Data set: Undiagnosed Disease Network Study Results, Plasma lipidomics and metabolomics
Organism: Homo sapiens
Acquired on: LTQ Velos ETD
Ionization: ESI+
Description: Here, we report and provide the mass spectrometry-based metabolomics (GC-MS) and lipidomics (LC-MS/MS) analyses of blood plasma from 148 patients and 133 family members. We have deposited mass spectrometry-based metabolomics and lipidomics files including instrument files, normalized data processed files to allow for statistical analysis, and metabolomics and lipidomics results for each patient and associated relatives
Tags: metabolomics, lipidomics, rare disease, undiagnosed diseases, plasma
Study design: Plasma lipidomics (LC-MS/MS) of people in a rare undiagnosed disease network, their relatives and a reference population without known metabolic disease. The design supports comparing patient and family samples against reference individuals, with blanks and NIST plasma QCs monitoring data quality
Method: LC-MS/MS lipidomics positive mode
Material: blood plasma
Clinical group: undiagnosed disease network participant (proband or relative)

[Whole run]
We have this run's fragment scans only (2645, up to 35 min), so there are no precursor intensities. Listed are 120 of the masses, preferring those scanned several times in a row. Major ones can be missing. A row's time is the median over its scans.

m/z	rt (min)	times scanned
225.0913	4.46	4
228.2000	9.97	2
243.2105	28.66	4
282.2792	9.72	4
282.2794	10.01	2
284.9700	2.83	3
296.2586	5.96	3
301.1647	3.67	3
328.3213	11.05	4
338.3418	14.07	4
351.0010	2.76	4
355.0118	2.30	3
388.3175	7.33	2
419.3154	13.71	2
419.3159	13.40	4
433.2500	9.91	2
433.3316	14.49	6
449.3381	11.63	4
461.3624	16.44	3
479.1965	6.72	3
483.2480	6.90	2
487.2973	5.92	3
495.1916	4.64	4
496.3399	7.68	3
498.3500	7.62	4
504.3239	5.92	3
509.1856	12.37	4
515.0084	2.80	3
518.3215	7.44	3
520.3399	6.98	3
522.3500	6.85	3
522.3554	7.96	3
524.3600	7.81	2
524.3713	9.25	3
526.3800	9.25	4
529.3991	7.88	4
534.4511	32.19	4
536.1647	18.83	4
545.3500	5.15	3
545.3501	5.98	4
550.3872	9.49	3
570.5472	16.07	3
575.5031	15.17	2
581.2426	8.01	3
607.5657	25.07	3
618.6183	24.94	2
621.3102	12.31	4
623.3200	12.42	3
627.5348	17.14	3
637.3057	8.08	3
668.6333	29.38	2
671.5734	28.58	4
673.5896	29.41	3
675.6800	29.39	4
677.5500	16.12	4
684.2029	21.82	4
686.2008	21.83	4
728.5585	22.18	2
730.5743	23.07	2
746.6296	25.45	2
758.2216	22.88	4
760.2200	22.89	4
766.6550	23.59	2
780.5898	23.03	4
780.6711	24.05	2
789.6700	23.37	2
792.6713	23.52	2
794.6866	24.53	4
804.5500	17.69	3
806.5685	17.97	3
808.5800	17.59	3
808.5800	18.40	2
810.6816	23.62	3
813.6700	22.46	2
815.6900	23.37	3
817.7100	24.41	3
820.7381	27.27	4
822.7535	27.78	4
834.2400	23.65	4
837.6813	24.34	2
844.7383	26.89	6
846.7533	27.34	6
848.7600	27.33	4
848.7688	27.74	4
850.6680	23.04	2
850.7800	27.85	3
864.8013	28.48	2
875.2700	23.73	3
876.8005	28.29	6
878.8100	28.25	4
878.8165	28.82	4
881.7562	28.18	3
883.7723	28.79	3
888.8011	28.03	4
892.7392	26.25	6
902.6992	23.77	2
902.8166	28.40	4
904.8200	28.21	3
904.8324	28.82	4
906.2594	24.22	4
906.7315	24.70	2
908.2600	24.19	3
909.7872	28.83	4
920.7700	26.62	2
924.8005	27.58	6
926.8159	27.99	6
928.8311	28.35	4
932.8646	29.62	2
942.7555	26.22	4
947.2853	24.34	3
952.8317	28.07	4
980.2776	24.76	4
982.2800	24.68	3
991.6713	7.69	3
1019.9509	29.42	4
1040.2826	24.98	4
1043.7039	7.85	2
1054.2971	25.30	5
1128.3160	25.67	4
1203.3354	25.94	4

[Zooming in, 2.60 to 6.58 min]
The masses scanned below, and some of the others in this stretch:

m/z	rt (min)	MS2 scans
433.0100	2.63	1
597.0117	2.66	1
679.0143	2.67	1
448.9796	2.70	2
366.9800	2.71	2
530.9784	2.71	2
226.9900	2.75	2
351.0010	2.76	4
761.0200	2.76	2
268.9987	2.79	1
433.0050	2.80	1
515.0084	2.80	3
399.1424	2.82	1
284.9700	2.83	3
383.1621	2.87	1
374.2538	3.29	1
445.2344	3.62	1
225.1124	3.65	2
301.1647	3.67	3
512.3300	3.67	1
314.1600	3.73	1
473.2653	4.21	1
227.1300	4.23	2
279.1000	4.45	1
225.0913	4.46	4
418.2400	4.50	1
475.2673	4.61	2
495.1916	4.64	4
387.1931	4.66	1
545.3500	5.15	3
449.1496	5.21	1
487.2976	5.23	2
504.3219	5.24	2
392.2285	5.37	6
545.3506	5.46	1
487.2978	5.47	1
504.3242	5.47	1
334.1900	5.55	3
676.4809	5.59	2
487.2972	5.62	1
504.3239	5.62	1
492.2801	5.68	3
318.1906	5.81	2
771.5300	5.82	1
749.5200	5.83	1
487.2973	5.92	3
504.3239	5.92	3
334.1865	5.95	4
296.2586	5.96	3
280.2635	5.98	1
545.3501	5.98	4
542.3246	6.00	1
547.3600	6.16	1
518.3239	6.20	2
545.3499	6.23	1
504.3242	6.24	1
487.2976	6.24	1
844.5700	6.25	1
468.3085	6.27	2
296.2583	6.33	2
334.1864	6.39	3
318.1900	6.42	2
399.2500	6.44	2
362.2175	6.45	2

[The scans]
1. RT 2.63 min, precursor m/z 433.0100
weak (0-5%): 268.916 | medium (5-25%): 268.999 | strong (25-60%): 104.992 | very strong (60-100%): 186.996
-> Probably not a sample metabolite as such: salt cluster ion, C10H15O10Na6+. Estimated probability 0.87.

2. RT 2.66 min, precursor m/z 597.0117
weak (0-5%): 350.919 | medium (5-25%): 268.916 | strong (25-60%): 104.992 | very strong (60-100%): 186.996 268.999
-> Probably not a sample metabolite as such: salt cluster ion, C14H21O14Na8+. Estimated probability 0.94.

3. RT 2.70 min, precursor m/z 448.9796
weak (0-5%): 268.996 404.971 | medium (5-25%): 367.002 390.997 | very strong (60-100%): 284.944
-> Reads as inorganic or metal-containing ion. A better scan would help confirm this. Estimated probability 0.78.

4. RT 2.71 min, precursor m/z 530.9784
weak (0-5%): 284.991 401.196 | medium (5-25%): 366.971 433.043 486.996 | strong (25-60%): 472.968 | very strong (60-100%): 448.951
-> Reads as inorganic or metal-containing ion. A better scan would help confirm this. Estimated probability 0.77.

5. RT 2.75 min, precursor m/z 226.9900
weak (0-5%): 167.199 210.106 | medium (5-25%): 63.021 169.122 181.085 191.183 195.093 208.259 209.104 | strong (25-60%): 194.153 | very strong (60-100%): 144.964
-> Reads as inorganic or metal-containing ion. A better scan would help confirm this. Estimated probability 0.78.

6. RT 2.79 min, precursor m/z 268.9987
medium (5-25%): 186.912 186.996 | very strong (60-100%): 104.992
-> Best ion formula, uncertain: C10H7Cl2N4O+. A better scan would help confirm this. Much of the strong signal is not assigned to this ion.

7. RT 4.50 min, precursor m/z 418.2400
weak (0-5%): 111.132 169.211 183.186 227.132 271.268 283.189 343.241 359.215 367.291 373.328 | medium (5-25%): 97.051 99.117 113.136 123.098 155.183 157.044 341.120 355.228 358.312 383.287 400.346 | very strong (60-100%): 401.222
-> Fragments with one fitting formula: 99.117 C7H15+, 97.051 C3H5N4+.

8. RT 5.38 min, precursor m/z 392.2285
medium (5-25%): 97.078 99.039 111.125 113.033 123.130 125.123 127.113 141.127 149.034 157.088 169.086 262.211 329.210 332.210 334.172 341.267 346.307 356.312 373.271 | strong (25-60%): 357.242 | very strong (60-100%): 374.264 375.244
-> Best ion formula, uncertain: C18H34NO8+. A better scan would help confirm this.

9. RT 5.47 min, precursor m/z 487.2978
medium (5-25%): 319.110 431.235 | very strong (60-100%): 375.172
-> Tentatively CC(C)(C)c1cc2c(c(C(C)(C)C)c1)OP(=O)(O)Oc1c(cc(C(C)(C)C)cc1C(C)(C)C)C2 (C29H43O4P, [M+H]+). Estimated probability 0.54. Likely class: Organic phosphoric acids and derivatives.
Chance of each structure for C29H43O4P [M+H]+: CC(C)(C)c1cc2c(c(C(C)(C)C)c1)OP(=O)(O)Oc1c(cc(C(C)(C)C)cc1C(C)(C)C)C2 0.54 | CC(C)(C)c1ccc2c(C(C)(C)C)c1Cc1c(C(C)(C)C)ccc(c1C(C)(C)C)OP(=O)(O)O2 0.04 | COP1(=O)Oc2c(cc(C(C)(C)C)cc2C(C)(C)C)-c2cc(C(C)(C)C)cc(C(C)(C)C)c2O1 0.04 | CC(C)(C)c1cc2c(c(C(C)(C)C)c1)Cc1c(cc(C(C)(C)C)cc1C(C)(C)C)OP(=O)(O)O2 0.04 | other 0.34
Peak formulas, by exact mass: 319.110 = C17H20O4P+ (C12H24 lost) | 375.172 = C21H28O4P+ (C8H16 lost) | 431.235 = C25H36O4P+ (C4H8 lost)

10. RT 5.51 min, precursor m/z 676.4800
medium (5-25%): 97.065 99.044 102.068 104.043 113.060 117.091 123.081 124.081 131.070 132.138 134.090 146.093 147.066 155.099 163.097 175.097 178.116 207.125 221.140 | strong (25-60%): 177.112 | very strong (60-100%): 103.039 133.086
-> Fragments with one fitting formula: 133.086 C6H13O3+, 132.138 C7H18NO+, 131.070 C6H11O3+, 123.081 C8H11O+, 117.091 C6H13O2+, 113.060 C6H9O2+, 103.039 C4H7O3+, 99.044 C5H7O2+, 97.065 C6H9O+.

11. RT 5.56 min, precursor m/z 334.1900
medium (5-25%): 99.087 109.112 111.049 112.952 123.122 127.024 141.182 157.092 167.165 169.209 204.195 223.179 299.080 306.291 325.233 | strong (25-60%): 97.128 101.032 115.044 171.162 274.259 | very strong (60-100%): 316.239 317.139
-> Unassigned.

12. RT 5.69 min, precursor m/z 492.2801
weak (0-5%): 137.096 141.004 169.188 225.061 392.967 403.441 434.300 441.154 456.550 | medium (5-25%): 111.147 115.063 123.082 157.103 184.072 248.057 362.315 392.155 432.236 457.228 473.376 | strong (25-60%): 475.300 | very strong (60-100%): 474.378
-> Composition C23H42NO10+; not identified further. A better scan would help confirm this.

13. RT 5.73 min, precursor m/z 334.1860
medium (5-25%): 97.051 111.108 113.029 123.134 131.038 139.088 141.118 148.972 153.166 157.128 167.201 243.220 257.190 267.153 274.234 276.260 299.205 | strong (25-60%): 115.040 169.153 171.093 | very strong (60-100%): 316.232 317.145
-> Composition C15H28NO7+; not identified further. A better scan would help confirm this.

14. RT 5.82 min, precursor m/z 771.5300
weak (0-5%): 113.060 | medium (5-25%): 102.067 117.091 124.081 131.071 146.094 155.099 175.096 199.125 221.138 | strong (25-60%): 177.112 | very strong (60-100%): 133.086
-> Fragments with one fitting formula: 133.086 C6H13O3+, 131.071 C6H11O3+, 117.091 C6H13O2+.

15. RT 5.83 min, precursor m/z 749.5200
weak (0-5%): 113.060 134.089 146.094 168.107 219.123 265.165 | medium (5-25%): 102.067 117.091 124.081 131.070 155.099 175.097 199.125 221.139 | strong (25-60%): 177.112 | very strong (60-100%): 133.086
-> Fragments with one fitting formula: 133.086 C6H13O3+, 131.070 C6H11O3+, 117.091 C6H13O2+.

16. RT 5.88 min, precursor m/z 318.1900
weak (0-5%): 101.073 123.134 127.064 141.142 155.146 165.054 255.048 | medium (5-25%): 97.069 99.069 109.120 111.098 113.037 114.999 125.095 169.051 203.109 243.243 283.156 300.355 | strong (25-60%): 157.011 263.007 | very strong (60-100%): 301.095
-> Best ion formula, uncertain: C15H28NO6+. A better scan would help confirm this.

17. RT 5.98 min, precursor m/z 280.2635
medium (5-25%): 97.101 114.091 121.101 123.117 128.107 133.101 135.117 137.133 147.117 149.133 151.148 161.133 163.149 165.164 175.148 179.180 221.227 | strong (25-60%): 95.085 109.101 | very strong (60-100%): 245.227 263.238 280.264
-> C18H34NO+; most likely C18H33NO as [M+H]+. No structure assigned. Estimated probability 0.88.
Peak formulas, by exact mass: 95.085 = C7H11+ (C11H23NO lost) | 97.101 = C7H13+ (C11H21NO lost) | 109.101 = C8H13+ (C10H21NO lost) | 114.091 = C6H12NO+ (C12H22 lost) | 121.101 = C9H13+ (C9H21NO lost) | 123.117 = C9H15+ (C9H19NO lost) | 128.107 = C7H14NO+ (C11H20 lost) | 133.101 = C10H13+ | 135.117 = C10H15+ (C8H19NO lost) | 137.133 = C10H17+ (C8H17NO lost) | 147.117 = C11H15+ | 149.133 = C11H17+ (C7H17NO lost) | 151.148 = C11H19+ (C7H15NO lost) | 163.149 = C12H19+ (C6H15NO lost) | 165.164 = C12H21+ (C6H13NO lost) | 179.180 = C13H23+ (C5H11NO lost) | 221.227 = C16H29+ (C2H5NO lost) | 245.227 = C18H29+ (H2O + NH3 lost) | 263.238 = C18H31O+ (NH3 lost) | 280.264 = C18H34NO+ (precursor)

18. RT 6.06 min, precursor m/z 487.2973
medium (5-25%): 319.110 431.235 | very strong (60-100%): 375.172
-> Tentatively CC(C)(C)c1cc2c(c(C(C)(C)C)c1)OP(=O)(O)Oc1c(cc(C(C)(C)C)cc1C(C)(C)C)C2 (C29H43O4P, [M+H]+). Estimated probability 0.54. Likely class: Organic phosphoric acids and derivatives.
Chance of each structure for C29H43O4P [M+H]+: CC(C)(C)c1cc2c(c(C(C)(C)C)c1)OP(=O)(O)Oc1c(cc(C(C)(C)C)cc1C(C)(C)C)C2 0.54 | CC(C)(C)c1ccc2c(C(C)(C)C)c1Cc1c(C(C)(C)C)ccc(c1C(C)(C)C)OP(=O)(O)O2 0.04 | COP1(=O)Oc2c(cc(C(C)(C)C)cc2C(C)(C)C)-c2cc(C(C)(C)C)cc(C(C)(C)C)c2O1 0.04 | CC(C)(C)c1cc2c(c(C(C)(C)C)c1)Cc1c(cc(C(C)(C)C)cc1C(C)(C)C)OP(=O)(O)O2 0.04 | other 0.34
Peak formulas, by exact mass: 319.110 = C17H20O4P+ (C12H24 lost) | 375.172 = C21H28O4P+ (C8H16 lost) | 431.235 = C25H36O4P+ (C4H8 lost)

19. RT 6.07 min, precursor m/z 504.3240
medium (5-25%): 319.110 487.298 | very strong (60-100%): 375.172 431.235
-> Comes out with scan 18, and the two masses fit one molecule, C29H43O4P, as [M+H]+ there and [M+NH4]+ here. So this ion is probably C29H47NO4P+.
Chance of each structure for C29H43O4P [M+NH4]+: CC(C)(C)c1cc2c(c(C(C)(C)C)c1)OP(=O)(O)Oc1c(cc(C(C)(C)C)cc1C(C)(C)C)C2 0.47 | other 0.53
Peak formulas, by exact mass: 319.110 = C17H20O4P+ (C12H27N lost) | 375.172 = C21H28O4P+ (C8H19N lost) | 431.235 = C25H36O4P+ (C4H11N lost) | 487.298 = C29H44O4P+ (NH3 lost)

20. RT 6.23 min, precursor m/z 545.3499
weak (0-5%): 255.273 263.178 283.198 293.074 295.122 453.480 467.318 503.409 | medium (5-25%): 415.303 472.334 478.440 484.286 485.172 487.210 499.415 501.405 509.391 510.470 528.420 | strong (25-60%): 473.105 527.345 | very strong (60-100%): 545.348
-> Best ion formula, uncertain: C31H50N2O4P+. This ion alone may not settle the call.

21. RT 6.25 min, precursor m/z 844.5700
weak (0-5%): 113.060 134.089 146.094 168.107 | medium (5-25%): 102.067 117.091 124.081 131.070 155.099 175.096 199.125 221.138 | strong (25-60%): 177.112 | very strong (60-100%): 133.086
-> Fragments with one fitting formula: 133.086 C6H13O3+, 131.070 C6H11O3+.

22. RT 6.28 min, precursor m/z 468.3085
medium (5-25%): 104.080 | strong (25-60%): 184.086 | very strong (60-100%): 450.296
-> Composition C22H47NO7P+; not identified further. Estimated probability 0.90. Likely class: Glycerophospholipids. A better scan would help confirm this.
Peak formulas, by exact mass: 450.296 = C22H45NO6P+ (H2O lost)

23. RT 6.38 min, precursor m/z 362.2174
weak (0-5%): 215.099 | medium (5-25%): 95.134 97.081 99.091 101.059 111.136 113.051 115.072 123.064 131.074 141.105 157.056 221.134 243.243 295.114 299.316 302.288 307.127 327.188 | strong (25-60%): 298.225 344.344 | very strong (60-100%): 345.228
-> Composition C17H32NO7+; not identified further. A better scan would help confirm this.

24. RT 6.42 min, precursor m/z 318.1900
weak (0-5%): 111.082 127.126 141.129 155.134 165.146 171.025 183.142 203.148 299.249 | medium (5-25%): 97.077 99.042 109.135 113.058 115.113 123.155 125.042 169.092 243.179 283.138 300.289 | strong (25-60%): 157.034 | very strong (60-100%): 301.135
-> Best ion formula, uncertain: C15H28NO6+. A better scan would help confirm this. Much of the strong signal is not assigned to this ion.

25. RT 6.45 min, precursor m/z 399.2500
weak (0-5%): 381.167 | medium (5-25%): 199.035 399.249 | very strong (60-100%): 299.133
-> Composition C18H40O7P+; not identified further. A better scan would help confirm this. Much of the strong signal is not assigned to this ion.

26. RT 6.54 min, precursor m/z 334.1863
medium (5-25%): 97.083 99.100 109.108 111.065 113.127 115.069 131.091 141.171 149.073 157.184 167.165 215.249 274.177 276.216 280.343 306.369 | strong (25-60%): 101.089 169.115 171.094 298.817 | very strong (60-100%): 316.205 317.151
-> Best ion formula, uncertain: C15H28NO7+. A better scan would help confirm this.

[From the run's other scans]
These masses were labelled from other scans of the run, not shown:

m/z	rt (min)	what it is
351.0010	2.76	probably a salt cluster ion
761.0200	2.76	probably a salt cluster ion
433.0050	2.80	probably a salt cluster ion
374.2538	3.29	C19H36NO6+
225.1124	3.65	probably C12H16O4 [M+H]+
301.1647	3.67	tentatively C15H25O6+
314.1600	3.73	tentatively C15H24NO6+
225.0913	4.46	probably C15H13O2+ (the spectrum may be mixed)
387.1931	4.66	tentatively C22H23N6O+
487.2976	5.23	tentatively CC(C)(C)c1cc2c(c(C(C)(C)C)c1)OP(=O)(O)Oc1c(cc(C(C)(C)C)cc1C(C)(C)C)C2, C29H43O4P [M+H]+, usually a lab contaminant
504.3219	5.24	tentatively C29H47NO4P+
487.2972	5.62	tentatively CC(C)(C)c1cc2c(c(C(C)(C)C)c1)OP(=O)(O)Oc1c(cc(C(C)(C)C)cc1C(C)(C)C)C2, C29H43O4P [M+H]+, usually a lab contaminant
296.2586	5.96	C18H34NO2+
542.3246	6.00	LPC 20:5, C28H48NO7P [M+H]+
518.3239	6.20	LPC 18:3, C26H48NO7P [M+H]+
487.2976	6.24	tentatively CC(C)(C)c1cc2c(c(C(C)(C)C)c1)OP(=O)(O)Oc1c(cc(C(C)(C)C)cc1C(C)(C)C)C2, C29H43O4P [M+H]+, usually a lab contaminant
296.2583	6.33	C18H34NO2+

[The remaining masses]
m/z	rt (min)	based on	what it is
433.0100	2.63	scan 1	probably a salt cluster ion
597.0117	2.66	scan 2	probably a salt cluster ion
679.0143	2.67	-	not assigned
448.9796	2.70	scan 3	probably an inorganic or metal-containing ion
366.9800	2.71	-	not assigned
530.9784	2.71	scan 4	probably an inorganic or metal-containing ion
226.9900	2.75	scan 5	probably an inorganic or metal-containing ion
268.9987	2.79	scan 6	tentatively C10H7Cl2N4O+ (the spectrum may be mixed)
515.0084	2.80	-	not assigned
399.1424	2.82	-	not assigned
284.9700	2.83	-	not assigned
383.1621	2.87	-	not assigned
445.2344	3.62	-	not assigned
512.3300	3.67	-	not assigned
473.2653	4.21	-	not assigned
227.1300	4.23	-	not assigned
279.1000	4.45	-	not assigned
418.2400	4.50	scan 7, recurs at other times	not assigned (perhaps background, or a peak's tail)
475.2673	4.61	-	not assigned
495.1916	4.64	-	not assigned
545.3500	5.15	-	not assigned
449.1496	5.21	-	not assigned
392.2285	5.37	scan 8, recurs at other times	tentatively C18H34NO8+ (perhaps background, or a peak's tail)
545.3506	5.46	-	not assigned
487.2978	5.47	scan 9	tentatively CC(C)(C)c1cc2c(c(C(C)(C)C)c1)OP(=O)(O)Oc1c(cc(C(C)(C)C)cc1C(C)(C)C)C2, C29H43O4P [M+H]+, usually a lab contaminant
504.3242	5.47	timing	probably [M+NH4]+ of the molecule that gives 487.2978 (C29H43O4P), usually a lab contaminant
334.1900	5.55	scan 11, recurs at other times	not assigned (perhaps background, or a peak's tail)
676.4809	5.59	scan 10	not assigned
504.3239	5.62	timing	probably [M+NH4]+ of the molecule that gives 487.2972 (C29H43O4P), usually a lab contaminant
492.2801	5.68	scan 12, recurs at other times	probably C23H42NO10+ (perhaps background, or a peak's tail)
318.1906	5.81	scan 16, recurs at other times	tentatively C15H28NO6+ (perhaps background, or a peak's tail)
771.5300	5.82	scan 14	not assigned
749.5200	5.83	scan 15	not assigned
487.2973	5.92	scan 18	tentatively CC(C)(C)c1cc2c(c(C(C)(C)C)c1)OP(=O)(O)Oc1c(cc(C(C)(C)C)cc1C(C)(C)C)C2, C29H43O4P [M+H]+, usually a lab contaminant
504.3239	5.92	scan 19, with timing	probably [M+NH4]+ of the molecule that gives 487.2973 (C29H43O4P), usually a lab contaminant
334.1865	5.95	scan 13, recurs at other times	probably C15H28NO7+ (perhaps background, or a peak's tail)
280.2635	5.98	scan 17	probably C18H33NO [M+H]+
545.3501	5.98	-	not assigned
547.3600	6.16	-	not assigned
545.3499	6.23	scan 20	tentatively C31H50N2O4P+
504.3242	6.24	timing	probably [M+NH4]+ of the molecule that gives 487.2976 (C29H43O4P), usually a lab contaminant
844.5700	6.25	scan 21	not assigned
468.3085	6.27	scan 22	probably C22H47NO7P+
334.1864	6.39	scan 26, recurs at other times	tentatively C15H28NO7+ (perhaps background, or a peak's tail)
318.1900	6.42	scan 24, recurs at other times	tentatively C15H28NO6+ (the spectrum may be mixed) (perhaps background, or a peak's tail)
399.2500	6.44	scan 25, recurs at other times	probably C18H40O7P+ (the spectrum may be mixed) (perhaps background, or a peak's tail)
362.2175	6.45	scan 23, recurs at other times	probably C17H32NO7+ (perhaps background, or a peak's tail)

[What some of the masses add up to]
- At 5.47 min, 2 masses probably come from one molecule, tentatively CC(C)(C)c1cc2c(c(C(C)(C)C)c1)OP(=O)(O)Oc1c(cc(C(C)(C)C)cc1C(C)(C)C)C2 (C29H43O4P), usually a lab contaminant: 487.2978 [M+H]+ and 504.3242 [M+NH4]+.
- At 5.62 min, 2 masses probably come from one molecule, tentatively CC(C)(C)c1cc2c(c(C(C)(C)C)c1)OP(=O)(O)Oc1c(cc(C(C)(C)C)cc1C(C)(C)C)C2 (C29H43O4P), usually a lab contaminant: 487.2972 [M+H]+ and 504.3239 [M+NH4]+.
- At 5.92 min, 2 masses probably come from one molecule, tentatively CC(C)(C)c1cc2c(c(C(C)(C)C)c1)OP(=O)(O)Oc1c(cc(C(C)(C)C)cc1C(C)(C)C)C2 (C29H43O4P), usually a lab contaminant: 487.2973 [M+H]+ and 504.3239 [M+NH4]+.
- At 6.24 min, 2 masses probably come from one molecule, tentatively CC(C)(C)c1cc2c(c(C(C)(C)C)c1)OP(=O)(O)Oc1c(cc(C(C)(C)C)cc1C(C)(C)C)C2 (C29H43O4P), usually a lab contaminant: 487.2976 [M+H]+ and 504.3242 [M+NH4]+.